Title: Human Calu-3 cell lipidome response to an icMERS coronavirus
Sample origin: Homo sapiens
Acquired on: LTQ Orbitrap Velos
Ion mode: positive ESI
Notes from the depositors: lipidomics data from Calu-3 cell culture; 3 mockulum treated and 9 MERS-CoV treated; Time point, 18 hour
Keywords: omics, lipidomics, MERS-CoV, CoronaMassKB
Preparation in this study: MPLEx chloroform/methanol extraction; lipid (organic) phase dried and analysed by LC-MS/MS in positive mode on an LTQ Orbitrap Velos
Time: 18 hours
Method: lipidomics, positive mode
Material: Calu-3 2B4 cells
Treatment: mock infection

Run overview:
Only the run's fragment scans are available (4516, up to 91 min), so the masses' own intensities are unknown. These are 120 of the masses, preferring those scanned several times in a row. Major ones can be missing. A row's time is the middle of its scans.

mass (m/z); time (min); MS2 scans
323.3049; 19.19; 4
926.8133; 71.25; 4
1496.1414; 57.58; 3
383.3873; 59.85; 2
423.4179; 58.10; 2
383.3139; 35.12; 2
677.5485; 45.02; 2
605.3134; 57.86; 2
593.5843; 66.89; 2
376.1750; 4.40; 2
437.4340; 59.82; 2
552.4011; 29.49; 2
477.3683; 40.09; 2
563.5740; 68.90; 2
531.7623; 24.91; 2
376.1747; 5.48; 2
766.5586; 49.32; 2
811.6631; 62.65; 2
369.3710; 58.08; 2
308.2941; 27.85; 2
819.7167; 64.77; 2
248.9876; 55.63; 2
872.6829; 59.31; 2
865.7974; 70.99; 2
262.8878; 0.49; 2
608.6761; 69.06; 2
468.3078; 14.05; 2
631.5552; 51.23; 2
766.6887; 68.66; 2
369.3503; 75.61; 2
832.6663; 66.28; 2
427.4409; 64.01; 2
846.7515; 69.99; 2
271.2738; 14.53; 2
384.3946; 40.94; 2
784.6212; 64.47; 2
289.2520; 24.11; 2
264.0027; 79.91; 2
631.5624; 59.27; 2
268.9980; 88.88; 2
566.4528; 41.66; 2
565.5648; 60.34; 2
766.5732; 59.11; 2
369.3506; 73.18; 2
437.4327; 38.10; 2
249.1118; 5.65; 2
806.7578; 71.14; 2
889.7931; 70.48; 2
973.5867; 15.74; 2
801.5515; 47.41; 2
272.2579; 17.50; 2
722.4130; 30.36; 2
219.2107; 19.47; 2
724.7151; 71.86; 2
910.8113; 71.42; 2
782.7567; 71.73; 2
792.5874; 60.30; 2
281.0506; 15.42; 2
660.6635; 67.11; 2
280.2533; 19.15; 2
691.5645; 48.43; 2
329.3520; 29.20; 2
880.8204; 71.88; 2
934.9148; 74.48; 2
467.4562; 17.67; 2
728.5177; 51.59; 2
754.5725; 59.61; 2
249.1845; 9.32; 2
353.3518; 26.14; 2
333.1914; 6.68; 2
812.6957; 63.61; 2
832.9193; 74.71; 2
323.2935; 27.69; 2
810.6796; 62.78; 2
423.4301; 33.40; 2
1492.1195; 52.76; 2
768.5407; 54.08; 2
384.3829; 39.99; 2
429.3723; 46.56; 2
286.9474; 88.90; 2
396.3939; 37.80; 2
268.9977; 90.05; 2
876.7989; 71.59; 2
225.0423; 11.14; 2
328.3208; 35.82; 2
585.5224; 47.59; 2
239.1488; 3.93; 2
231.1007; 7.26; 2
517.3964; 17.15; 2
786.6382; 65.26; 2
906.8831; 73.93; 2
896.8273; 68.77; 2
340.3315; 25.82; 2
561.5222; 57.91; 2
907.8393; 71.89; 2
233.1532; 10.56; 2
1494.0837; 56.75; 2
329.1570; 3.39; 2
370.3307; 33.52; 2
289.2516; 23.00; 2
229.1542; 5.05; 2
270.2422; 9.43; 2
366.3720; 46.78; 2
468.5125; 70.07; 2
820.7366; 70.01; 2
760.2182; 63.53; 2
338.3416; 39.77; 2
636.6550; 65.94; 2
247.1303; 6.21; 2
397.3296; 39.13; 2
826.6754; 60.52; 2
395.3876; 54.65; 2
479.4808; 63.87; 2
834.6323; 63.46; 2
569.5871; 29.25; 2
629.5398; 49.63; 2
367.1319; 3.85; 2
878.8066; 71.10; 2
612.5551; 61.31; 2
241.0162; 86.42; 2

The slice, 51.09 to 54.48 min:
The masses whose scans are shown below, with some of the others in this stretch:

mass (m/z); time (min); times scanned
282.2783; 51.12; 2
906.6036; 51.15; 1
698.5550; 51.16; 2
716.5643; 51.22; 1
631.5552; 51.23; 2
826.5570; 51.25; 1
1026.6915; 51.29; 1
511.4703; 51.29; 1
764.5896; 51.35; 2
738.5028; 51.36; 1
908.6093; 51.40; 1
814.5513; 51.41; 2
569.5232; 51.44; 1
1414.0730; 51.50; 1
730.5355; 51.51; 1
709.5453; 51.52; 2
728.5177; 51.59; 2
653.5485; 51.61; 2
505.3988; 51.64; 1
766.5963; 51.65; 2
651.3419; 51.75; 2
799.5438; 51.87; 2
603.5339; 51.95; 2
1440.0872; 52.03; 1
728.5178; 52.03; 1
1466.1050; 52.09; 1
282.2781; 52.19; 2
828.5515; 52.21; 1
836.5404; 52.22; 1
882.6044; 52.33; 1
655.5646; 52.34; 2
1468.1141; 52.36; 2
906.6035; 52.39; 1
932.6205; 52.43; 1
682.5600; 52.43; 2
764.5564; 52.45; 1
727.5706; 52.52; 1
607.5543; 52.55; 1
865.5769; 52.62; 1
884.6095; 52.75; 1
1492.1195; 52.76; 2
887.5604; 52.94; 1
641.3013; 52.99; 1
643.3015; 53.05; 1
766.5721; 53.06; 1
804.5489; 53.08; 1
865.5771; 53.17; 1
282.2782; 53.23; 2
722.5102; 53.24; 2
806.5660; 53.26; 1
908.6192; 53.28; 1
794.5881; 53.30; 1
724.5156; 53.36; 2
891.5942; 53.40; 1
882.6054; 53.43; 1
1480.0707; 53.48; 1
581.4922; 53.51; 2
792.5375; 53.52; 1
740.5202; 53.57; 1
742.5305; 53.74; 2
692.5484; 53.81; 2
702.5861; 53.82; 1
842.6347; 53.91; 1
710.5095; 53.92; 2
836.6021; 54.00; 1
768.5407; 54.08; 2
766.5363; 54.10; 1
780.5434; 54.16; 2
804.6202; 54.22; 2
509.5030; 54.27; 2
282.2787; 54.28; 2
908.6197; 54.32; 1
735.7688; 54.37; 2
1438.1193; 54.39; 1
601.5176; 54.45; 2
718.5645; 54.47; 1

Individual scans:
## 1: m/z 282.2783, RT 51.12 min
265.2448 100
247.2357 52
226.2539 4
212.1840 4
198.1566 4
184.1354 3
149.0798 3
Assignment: Best ion formula, uncertain: C18H36NO+. Much of the strong signal is not assigned to this ion.

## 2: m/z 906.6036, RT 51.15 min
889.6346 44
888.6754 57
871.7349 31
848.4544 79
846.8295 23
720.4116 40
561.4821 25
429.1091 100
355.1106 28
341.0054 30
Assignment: Best ion formula, uncertain: C47H89NO13P+. A better scan would help confirm this.

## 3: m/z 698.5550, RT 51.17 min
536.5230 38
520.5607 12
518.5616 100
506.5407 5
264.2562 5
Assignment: Likely inorganic or metal-containing ion.

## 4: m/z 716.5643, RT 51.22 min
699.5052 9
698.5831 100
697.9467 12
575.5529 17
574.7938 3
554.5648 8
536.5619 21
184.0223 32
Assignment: Best ion formula, uncertain: C40H78NO9+. A better scan would help confirm this. Much of the strong signal is not assigned to this ion.

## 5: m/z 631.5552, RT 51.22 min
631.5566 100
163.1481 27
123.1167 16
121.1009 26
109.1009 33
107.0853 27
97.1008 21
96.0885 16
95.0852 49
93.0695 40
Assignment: Small ions: 163.1481 C12H19+, 123.1167 C9H15+, 121.1009 C9H13+, 109.1009 C8H13+, 107.0853 C8H11+, 97.1008 C7H13+, 95.0852 C7H11+, 93.0695 C7H9+. Ranked ion formulas (unconfirmed): C43H71N2O+ 0.43.

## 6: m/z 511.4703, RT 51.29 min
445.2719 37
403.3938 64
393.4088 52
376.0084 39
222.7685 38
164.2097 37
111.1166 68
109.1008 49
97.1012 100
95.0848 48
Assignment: Best ion formula, uncertain: C32H63O4+.

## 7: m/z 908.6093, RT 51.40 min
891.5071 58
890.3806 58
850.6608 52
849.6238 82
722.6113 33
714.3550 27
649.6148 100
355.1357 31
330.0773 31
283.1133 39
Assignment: Best ion formula, uncertain: C47H89NO13P+. The selected precursor is its M+2 isotope peak.

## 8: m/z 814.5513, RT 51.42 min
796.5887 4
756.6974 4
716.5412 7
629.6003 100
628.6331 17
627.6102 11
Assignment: Best ion formula, uncertain: C44H79NO10P+. The selected precursor is its M+2 isotope peak.

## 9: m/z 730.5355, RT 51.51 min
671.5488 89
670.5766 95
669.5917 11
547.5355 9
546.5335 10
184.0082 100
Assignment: Best ion formula, uncertain: C40H77NO8P+. A better scan would help confirm this.

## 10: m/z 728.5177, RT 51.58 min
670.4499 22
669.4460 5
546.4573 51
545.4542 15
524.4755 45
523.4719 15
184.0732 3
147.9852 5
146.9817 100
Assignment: Likely formula C38H76NO8P ([M+Na]+, ion C38H76NNaO8P+). Class: Glycerophospholipids.
Assigned peaks:
669.4460 C35H67NaO8P+ (C3H9N lost)
523.4719 C33H63O4+
146.9817 C2H5NaO4P+

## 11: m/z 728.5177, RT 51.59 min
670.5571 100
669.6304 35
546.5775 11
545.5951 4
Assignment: The ion is C38H76NNaO8P+. A better scan would help confirm this. Much of the strong signal is not assigned to this ion.

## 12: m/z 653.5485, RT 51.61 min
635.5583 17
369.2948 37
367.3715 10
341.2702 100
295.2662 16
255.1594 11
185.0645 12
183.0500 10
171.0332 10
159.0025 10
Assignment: The ion is C43H73O4+. A better scan would help confirm this.

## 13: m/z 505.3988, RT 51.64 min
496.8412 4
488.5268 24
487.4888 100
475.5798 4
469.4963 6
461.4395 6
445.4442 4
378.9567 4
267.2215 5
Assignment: Best ion formula, uncertain: C30H53N2O4+. A better scan would help confirm this.

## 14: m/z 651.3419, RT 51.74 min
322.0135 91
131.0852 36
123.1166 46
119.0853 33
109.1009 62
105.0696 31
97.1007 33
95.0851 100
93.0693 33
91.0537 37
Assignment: Small ions: 131.0852 C10H11+, 123.1166 C9H15+, 119.0853 C9H11+, 109.1009 C8H13+, 105.0696 C8H9+, 97.1007 C7H13+, 95.0851 C7H11+, 93.0693 C7H9+, 91.0537 C7H7+. Often a marker: 91.0537 (benzyl or tropylium); isomers are possible. Ranked ion formulas (unconfirmed): C40H47N2O6+ 0.14.

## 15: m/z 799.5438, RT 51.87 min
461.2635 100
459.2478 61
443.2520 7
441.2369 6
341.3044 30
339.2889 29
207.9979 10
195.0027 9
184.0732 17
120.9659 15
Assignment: Best ion formula, uncertain: C42H81NaO10P+.
Assigned peaks:
443.2520 C21H41NaO6P+
441.2369 C21H39NaO6P+
341.3044 C21H41O3+
339.2889 C21H39O3+
195.0027 C3H9NaO6P+

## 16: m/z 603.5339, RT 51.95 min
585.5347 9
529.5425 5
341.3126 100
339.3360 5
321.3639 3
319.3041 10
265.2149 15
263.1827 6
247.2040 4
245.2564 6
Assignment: Best ion formula, uncertain: C39H71O4+.

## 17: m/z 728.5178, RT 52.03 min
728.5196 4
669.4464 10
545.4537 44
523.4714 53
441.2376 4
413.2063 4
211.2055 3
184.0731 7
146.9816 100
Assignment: Likely formula C38H76NO8P ([M+Na]+, ion C38H76NNaO8P+).
Assigned peaks:
728.5196 C38H76NNaO8P+ precursor
669.4464 C35H67NaO8P+ (C3H9N lost)
146.9816 C2H5NaO4P+

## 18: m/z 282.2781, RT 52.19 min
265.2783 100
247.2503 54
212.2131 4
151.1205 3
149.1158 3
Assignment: The ion is C18H36NO+. A better scan would help confirm this.

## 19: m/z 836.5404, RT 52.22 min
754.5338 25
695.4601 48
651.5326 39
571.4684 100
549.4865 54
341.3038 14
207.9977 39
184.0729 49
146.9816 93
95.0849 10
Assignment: Best ion formula, uncertain: C46H79NO10P+.

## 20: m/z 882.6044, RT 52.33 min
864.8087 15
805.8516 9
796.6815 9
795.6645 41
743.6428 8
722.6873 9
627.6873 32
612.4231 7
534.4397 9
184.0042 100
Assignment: Best ion formula, uncertain: C45H89NO13P+. Another ion of the same compound would help confirm this.

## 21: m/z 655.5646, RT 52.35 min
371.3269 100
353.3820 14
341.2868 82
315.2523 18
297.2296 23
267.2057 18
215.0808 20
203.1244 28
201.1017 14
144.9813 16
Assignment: The ion is C43H75O4+. A better scan would help confirm this.

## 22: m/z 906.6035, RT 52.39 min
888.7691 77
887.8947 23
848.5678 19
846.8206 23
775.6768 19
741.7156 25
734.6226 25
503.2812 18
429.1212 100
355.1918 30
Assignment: Best ion formula, uncertain: C47H89NO13P+. A better scan would help confirm this.

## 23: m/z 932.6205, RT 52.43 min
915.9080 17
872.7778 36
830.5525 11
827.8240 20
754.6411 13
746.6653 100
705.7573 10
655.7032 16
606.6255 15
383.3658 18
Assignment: Best ion formula, uncertain: C49H91NO13P+.
Assigned peaks:
830.5525 C44H81NO11P+
746.6653 C47H88NO5+
383.3658 C28H47+

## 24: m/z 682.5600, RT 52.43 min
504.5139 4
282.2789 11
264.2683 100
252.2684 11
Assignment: Likely the lipid HexCer 34:1;O2 (C40H77NO8, [M+H-H2O]+).
Assigned peaks:
282.2789 C18H36NO+
264.2683 C18H34N+
252.2684 C17H34N+

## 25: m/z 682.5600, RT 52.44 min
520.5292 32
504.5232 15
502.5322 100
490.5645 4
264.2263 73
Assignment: Best ion formula, uncertain: C40H76NO7+. A better scan would help confirm this.

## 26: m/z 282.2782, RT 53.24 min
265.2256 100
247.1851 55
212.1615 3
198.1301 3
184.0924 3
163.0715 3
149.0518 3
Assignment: Best ion formula, uncertain: C18H36NO+. Much of the strong signal is not assigned to this ion.

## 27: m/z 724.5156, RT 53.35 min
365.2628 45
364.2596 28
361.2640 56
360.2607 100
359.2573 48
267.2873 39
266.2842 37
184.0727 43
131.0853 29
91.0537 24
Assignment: Best ion formula, uncertain: C41H73NO7P+. Class: Glycerophospholipids. The selected precursor is its M+2 isotope peak.

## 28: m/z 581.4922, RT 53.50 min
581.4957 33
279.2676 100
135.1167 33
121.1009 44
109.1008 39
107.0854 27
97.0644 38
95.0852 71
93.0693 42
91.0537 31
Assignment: Best ion formula, uncertain: C39H65O3+.
Assigned peaks:
581.4957 C39H65O3+ precursor
279.2676 C19H35O+
135.1167 C10H15+
121.1009 C9H13+
109.1008 C8H13+
107.0854 C8H11+
97.0644 C6H9O+
95.0852 C7H11+
93.0693 C7H9+
91.0537 C7H7+

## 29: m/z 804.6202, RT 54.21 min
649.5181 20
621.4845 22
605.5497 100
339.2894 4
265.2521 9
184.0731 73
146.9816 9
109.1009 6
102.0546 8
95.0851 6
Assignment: Small ions: 109.1009 C8H13+, 102.0546 C4H8NO2+, 95.0851 C7H11+.

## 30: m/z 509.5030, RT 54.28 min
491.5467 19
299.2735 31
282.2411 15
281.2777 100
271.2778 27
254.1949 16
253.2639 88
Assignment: The ion is C32H65N2O2+. A better scan would help confirm this. Much of the strong signal is not assigned to this ion.

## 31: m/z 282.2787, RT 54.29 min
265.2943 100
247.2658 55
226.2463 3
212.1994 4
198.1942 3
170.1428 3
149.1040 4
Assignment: Best ion formula, uncertain: C18H36NO+. Much of the strong signal is not assigned to this ion.

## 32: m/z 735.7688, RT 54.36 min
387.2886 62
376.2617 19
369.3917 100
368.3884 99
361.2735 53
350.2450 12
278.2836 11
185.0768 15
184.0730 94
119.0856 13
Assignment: The ion at 368.3884 would be the monomer if this is a proton-bound dimer. Small ions: 119.0856 C9H11+.

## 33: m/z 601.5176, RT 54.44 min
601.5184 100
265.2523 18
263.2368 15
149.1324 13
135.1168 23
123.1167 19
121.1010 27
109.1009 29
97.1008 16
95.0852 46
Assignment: Likely formula C39H70O5 ([M+H-H2O]+, ion C39H69O4+).
Assigned peaks:
601.5184 C39H69O4+ precursor
265.2523 C18H33O+
263.2368 C18H31O+
149.1324 C11H17+
135.1168 C10H15+
123.1167 C9H15+
121.1010 C9H13+
109.1009 C8H13+
97.1008 C7H13+
95.0852 C7H11+

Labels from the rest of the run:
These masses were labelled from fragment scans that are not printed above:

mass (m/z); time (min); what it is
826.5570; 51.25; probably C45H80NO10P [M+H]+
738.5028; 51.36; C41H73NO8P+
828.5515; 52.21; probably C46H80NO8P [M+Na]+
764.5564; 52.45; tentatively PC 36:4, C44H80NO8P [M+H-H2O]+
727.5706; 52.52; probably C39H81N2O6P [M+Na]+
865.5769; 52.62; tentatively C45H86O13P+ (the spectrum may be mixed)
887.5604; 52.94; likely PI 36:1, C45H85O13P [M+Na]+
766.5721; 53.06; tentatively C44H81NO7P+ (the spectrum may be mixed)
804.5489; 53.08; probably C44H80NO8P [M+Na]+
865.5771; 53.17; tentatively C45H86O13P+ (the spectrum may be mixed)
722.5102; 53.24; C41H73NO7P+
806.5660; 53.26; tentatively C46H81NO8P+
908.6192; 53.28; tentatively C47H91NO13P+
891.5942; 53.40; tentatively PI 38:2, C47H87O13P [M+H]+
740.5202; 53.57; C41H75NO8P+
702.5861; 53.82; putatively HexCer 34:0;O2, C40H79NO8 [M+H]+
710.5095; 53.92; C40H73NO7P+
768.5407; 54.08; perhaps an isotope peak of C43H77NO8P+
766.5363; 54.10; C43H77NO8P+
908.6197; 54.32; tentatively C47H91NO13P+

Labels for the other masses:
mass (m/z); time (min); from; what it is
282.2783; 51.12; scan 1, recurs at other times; tentatively C18H36NO+ (the spectrum may be mixed) (perhaps background, or a peak's tail)
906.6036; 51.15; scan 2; tentatively C47H89NO13P+
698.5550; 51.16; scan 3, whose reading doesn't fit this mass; unknown
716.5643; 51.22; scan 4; tentatively C40H78NO9+ (the spectrum may be mixed)
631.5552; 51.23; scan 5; unknown
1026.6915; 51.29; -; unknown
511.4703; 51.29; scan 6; tentatively C32H63O4+
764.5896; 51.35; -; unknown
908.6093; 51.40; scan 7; perhaps an isotope peak of C47H89NO13P+
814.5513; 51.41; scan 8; perhaps an isotope peak of C44H79NO10P+
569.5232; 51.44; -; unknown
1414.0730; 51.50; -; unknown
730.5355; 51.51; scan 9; tentatively C40H77NO8P+
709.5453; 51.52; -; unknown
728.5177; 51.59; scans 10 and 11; probably C38H76NO8P [M+Na]+
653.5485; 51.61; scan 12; probably C43H73O4+
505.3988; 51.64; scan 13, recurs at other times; tentatively C30H53N2O4+ (perhaps background, or a peak's tail)
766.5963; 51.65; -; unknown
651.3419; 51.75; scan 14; unknown
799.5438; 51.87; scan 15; tentatively C42H81NaO10P+
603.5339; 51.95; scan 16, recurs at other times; tentatively C39H71O4+ (perhaps background, or a peak's tail)
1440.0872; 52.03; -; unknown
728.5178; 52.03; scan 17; probably C38H76NO8P [M+Na]+
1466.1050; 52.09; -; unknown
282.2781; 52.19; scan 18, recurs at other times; probably C18H36NO+ (perhaps background, or a peak's tail)
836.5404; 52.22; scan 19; tentatively C46H79NO10P+
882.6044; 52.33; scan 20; tentatively C45H89NO13P+
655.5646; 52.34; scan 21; probably C43H75O4+
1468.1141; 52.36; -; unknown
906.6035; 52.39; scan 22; tentatively C47H89NO13P+
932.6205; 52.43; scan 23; tentatively C49H91NO13P+
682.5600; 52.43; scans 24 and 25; likely HexCer 34:1;O2, C40H77NO8 [M+H-H2O]+
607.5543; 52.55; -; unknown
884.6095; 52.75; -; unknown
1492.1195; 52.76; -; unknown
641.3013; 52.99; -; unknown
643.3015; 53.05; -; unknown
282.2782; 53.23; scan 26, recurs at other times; tentatively C18H36NO+ (the spectrum may be mixed) (perhaps background, or a peak's tail)
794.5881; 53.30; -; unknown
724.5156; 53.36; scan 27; perhaps an isotope peak of C41H73NO7P+
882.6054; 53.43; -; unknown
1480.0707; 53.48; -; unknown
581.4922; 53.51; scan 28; tentatively C39H65O3+
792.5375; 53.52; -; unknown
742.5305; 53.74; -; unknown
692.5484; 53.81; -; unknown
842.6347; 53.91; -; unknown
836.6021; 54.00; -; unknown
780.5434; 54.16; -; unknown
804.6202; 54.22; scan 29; unknown
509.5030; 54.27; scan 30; probably C32H65N2O2+ (the spectrum may be mixed)
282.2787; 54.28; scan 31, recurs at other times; tentatively C18H36NO+ (the spectrum may be mixed) (perhaps background, or a peak's tail)
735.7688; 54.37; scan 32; unknown
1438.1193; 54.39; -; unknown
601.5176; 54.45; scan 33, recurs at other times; probably C39H70O5 [M+H-H2O]+ (perhaps background, or a peak's tail)
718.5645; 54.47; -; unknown